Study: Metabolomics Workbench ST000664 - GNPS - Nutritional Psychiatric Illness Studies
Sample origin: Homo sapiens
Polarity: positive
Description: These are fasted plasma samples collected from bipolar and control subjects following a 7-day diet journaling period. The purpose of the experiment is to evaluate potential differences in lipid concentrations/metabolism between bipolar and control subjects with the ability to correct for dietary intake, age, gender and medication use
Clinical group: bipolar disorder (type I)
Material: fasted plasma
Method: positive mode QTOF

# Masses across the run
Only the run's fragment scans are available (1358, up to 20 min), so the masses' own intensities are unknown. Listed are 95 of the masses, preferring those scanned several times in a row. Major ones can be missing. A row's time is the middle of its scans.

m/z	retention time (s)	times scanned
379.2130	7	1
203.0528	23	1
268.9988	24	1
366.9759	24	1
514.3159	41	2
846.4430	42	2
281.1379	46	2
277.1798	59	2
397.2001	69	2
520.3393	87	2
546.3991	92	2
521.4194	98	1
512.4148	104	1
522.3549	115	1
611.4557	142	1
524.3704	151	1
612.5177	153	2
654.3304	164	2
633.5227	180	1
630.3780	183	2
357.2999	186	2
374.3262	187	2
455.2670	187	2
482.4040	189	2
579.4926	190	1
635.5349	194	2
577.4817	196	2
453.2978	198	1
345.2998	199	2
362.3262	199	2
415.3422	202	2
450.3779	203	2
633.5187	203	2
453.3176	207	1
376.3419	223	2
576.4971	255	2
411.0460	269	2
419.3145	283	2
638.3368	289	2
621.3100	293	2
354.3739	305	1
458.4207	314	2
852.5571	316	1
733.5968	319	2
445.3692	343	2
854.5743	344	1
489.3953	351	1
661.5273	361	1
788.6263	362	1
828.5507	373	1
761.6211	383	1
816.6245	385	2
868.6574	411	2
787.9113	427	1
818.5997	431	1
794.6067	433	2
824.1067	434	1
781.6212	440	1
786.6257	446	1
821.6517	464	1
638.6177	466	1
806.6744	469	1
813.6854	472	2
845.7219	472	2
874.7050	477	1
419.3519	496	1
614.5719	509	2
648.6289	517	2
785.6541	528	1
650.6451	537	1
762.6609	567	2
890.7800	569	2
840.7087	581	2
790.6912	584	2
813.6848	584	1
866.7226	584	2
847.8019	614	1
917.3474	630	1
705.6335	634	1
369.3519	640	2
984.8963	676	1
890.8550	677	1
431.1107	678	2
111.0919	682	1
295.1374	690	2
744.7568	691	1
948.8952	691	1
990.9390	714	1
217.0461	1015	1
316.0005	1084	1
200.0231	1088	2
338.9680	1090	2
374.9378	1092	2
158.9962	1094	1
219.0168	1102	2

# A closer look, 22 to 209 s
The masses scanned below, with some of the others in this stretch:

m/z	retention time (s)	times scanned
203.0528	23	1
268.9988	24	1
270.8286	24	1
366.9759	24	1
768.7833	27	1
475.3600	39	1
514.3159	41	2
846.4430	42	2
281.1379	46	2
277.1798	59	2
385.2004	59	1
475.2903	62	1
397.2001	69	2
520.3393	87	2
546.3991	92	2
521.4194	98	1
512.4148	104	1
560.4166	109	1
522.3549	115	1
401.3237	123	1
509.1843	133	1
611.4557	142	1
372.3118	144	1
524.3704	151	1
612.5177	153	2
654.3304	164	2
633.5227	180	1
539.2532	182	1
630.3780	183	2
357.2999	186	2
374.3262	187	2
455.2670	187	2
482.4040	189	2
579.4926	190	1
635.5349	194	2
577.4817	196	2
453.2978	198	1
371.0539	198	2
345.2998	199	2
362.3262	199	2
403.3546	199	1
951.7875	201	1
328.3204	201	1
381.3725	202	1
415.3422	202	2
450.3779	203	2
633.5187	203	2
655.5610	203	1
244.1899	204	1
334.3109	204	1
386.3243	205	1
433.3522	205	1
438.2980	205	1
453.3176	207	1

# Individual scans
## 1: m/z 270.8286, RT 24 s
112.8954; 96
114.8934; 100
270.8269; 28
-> Likely inorganic or metal-containing ion. (p = 0.80)

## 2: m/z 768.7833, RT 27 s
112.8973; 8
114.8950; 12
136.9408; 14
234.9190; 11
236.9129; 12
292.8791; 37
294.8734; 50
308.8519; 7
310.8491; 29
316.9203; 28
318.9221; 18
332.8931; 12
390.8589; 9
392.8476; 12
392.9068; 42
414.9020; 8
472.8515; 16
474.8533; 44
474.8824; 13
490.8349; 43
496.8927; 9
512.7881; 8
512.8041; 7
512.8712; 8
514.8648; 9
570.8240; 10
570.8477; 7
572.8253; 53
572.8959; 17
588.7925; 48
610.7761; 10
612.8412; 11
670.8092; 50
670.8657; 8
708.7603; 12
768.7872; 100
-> Neutral losses: C2H4O2 to 708.7603, H3PO4 to 670.8092. No formula scored well. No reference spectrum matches.

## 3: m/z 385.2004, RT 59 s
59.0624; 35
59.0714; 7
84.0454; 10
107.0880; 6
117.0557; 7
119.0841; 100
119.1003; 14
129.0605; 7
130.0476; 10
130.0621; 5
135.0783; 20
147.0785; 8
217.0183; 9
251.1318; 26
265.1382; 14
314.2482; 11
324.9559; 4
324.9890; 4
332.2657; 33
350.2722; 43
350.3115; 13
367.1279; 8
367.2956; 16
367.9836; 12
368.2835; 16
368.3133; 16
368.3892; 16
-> Fragments with one fitting formula: 117.0557 C5H9O3+, 84.0454 C4H6NO+. No formula scored well. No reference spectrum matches.

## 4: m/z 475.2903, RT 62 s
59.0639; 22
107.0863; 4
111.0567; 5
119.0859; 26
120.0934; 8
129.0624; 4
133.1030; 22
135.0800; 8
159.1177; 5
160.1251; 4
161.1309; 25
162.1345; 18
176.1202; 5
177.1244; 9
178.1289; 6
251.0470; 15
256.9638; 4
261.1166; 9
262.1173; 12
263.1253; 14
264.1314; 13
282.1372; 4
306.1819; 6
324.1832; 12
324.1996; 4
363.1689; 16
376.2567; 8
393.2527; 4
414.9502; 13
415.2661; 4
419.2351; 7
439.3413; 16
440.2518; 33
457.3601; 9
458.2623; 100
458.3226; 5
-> Fragments with one fitting formula: 159.1177 C12H15+, 119.0859 C9H11+. Candidate ion formulas, none certain: C23H40N4NaO5+ 0.11. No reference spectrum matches.

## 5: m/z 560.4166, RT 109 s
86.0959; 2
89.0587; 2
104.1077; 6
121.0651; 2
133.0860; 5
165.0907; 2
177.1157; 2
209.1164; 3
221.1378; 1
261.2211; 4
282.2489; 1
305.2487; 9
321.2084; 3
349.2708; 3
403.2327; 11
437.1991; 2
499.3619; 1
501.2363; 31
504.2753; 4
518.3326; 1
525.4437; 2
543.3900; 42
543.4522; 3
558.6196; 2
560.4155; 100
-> C30H58NO8+; most likely C30H54O8 as [M+NH4]+. No structure assigned. (p = 0.93).
Chance of each structure for C30H54O8 [M+NH4]+: CCCCCCCCCCc1ccc(OCCOCCOCCOCCOCCOCCOCCO)cc1 (in silico) 0.11 | CCCCCCCC(C)(C)c1ccc(OCCOCCOCCOCCOCCOCCOCCO)cc1 (in silico) 0.04 | none of these 0.85
Fragment ions: 560.4155: precursor | 543.3900: C30H55O8+ | 403.2327: C20H35O8+ | 305.2487: C20H33O2+ | 261.2211: C18H29O+ | 209.1164: C12H17O3+ | 165.0907: C10H13O2+ | 121.0651: C8H9O+

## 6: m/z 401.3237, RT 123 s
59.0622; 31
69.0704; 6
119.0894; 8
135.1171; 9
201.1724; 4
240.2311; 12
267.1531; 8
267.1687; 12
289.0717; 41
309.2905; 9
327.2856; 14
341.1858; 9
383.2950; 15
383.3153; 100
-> Neutral losses: H2O to 383.3153. Fragments with one fitting formula: 135.1171 C10H15+, 69.0704 C5H9+. No formula scored well. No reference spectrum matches.

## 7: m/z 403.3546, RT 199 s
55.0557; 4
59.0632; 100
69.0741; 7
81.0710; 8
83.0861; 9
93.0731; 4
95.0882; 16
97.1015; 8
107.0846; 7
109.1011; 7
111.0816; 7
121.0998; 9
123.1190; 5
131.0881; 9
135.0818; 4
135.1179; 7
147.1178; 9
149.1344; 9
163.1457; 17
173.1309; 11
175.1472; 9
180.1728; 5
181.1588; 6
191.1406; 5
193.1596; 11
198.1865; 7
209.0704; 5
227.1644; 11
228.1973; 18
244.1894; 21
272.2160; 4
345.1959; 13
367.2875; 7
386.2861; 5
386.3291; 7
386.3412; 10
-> Tentative composition C27H47O2+. May be an in-source fragment. Some main peaks are unassigned, so the spectrum may be mixed.

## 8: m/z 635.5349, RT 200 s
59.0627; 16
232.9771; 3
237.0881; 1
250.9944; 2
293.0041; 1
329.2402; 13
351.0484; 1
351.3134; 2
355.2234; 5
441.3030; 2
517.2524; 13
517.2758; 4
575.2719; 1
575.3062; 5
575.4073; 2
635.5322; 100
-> Tentative composition C38H71N2O5+. This ion alone may not settle the call.

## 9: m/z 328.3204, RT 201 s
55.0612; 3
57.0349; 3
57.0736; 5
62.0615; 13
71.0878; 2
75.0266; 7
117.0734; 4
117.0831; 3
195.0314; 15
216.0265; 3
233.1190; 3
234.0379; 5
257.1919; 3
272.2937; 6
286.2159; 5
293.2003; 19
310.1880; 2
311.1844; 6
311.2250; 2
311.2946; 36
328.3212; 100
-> C20H42NO2+; most likely C20H41NO2 as [M+H]+. No structure assigned.

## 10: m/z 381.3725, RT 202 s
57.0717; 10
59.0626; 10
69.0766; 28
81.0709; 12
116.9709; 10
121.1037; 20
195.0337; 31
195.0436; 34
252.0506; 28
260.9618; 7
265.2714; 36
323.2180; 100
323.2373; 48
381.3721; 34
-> Tentative composition C25H49O2+. This scan alone may not settle the call.

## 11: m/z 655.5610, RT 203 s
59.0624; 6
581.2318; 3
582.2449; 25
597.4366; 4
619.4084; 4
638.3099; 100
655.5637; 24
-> Tentative composition C38H75N2O6+. This ion alone may not settle the call. Some main peaks are unassigned, so the spectrum may be mixed.

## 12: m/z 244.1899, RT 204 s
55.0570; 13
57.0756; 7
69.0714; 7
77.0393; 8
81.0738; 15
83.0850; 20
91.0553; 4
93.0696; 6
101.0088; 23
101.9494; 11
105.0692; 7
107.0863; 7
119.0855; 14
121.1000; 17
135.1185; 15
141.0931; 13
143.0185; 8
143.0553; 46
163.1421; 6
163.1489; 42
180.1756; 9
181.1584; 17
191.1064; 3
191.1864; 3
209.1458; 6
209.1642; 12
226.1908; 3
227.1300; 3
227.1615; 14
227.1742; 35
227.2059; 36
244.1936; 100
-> Fragments with one fitting formula: 83.0850 C6H11+. No formula scored well. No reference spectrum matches.

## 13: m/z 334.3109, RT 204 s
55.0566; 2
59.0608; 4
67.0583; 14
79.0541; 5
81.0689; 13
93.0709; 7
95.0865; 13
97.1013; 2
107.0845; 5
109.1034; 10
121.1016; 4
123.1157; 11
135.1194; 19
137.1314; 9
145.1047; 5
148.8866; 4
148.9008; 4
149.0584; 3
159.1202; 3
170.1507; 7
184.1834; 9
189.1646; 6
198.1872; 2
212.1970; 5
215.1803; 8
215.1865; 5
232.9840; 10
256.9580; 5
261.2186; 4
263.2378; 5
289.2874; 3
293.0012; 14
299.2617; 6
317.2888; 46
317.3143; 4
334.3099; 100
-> Tentative composition C22H40NO+.

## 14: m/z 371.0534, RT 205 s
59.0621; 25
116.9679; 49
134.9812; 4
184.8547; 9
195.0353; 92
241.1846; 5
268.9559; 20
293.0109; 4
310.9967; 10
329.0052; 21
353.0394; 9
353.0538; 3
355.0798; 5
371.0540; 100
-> Tentative composition C22H11O6+. May be an in-source fragment. Some main peaks are unassigned, so the spectrum may be mixed.

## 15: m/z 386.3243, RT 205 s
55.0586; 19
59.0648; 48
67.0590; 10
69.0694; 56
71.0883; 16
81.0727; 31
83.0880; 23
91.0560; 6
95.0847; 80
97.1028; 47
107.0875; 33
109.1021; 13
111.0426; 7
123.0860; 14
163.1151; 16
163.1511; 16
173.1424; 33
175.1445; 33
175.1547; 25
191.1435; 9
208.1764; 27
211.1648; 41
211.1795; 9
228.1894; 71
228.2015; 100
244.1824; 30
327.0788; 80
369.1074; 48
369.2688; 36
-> Fragments with one fitting formula: 109.1021 C8H13+, 69.0694 C5H9+. No formula scored well. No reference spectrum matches.

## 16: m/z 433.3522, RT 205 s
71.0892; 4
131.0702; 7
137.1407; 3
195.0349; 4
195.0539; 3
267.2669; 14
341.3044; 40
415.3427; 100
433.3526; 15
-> [M+H]+ of C24H48O6; a weak lead is 3-(2,3-Dihydroxypropoxy)-2-hydroxypropyl stearate, CCCCCCCCCCCCCCCCCC(=O)OCC(O)COCC(O)CO or something close to it. (p = 0.63). Class: Glycerolipids.
Fragment ions: 433.3526: precursor | 415.3427: C24H47O5+ | 341.3044: C21H41O3+ | 131.0702: C6H11O3+

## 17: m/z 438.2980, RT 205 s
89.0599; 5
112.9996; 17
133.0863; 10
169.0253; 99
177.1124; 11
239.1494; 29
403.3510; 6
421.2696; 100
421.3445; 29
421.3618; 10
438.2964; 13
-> Tentative composition C21H45NO6P+. The call may need more than this one scan. (p = 0.59).
Fragment ions: 438.2964: precursor | 421.2696: C21H42O6P+ | 169.0253: C4H10O5P+ | 112.9996: CH6O4P+

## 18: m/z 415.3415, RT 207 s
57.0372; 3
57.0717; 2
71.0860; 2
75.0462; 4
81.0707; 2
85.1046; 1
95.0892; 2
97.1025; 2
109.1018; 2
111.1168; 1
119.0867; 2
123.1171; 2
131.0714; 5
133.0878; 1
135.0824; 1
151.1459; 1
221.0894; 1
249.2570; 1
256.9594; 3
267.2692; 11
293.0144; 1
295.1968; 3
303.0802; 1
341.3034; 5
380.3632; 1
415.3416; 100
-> Tentative composition C24H47O5+.
Fragment ions: 415.3416: precursor | 267.2692: C18H35O+ | 249.2570: C18H33+ | 131.0714: C6H11O3+ | 123.1171: C9H15+ | 119.0867: C9H11+ | 111.1168: C8H15+ | 109.1018: C8H13+ | 97.1025: C7H13+ | 81.0707: C6H9+ | 71.0860: C5H11+

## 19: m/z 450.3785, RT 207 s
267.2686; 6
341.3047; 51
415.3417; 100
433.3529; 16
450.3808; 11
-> Elutes with scan 16, and together they fit one molecule, C24H48O6, as [M+H]+ there and [M+NH4]+ here. [M+NH4]+ of C24H48O6; a weak lead is 3-(2,3-Dihydroxypropoxy)-2-hydroxypropyl stearate, CCCCCCCCCCCCCCCCCC(=O)OCC(O)COCC(O)CO or something close to it. (p = 0.65).
Fragment ions: 450.3808: precursor | 433.3529: C24H49O6+ | 415.3417: C24H47O5+ | 341.3047: C21H41O3+

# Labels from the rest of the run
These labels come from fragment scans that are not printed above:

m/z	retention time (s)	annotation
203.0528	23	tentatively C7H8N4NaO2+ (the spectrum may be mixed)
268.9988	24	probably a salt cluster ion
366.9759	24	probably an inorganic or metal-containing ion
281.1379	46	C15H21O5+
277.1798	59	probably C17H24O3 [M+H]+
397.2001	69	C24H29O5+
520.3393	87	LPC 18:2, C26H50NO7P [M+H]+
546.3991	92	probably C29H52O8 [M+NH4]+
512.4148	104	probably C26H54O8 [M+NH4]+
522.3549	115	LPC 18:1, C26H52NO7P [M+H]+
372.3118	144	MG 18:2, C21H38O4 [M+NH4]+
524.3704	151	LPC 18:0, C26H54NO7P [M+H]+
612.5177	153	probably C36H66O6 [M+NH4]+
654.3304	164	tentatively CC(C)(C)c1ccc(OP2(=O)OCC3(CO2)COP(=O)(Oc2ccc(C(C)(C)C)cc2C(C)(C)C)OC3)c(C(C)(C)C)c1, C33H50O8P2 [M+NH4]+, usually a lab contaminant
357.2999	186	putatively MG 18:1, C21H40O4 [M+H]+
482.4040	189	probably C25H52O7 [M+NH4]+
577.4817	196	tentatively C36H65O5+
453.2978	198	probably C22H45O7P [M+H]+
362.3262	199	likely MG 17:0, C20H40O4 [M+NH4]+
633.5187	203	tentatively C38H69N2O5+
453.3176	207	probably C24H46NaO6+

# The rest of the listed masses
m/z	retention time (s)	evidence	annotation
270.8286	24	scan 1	probably an inorganic or metal-containing ion
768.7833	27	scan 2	not assigned
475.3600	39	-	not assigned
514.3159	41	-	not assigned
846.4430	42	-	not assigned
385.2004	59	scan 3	not assigned
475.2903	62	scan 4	not assigned
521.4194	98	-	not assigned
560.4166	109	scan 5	probably C30H54O8 [M+NH4]+
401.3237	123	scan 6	not assigned
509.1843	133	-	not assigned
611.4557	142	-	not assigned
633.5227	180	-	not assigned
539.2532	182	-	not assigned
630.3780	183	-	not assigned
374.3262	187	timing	probably [M+NH4]+ of the molecule that gives 357.2999 (putatively MG 18:1)
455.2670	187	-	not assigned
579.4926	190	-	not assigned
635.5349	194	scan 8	tentatively C38H71N2O5+
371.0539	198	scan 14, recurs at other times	tentatively C22H11O6+ (the spectrum may be mixed) (perhaps background, or a peak's tail)
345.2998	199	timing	probably [M+H]+ of the molecule that gives 362.3262 (likely MG 17:0)
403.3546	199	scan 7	tentatively C27H47O2+ (the spectrum may be mixed)
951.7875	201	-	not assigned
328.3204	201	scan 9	probably C20H41NO2 [M+H]+
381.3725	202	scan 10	tentatively C25H49O2+
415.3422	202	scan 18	tentatively C24H47O5+
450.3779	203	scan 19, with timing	probably [M+NH4]+ of the molecule that gives 433.3522 (C24H48O6), usually a lab contaminant
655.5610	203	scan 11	tentatively C38H75N2O6+ (the spectrum may be mixed)
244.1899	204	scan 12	not assigned
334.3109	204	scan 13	tentatively C22H40NO+
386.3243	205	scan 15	not assigned
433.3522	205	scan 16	tentatively 3-(2,3-Dihydroxypropoxy)-2-hydroxypropyl stearate or an isomer, C24H48O6 [M+H]+, usually a lab contaminant
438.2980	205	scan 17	tentatively C21H45NO6P+

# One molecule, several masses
- At 186 s, 2 masses probably come from one molecule, putatively MG 18:1 (C21H40O4): 357.2999 [M+H]+ and 374.3262 [M+NH4]+.
- At 199 s, 2 masses probably come from one molecule, likely MG 17:0 (C20H40O4): 362.3262 [M+NH4]+ and 345.2998 [M+H]+.
- At 205 s, 2 masses probably come from one molecule, tentatively 3-(2,3-Dihydroxypropoxy)-2-hydroxypropyl stearate or an isomer (C24H48O6), usually a lab contaminant: 433.3522 [M+H]+ and 450.3779 [M+NH4]+.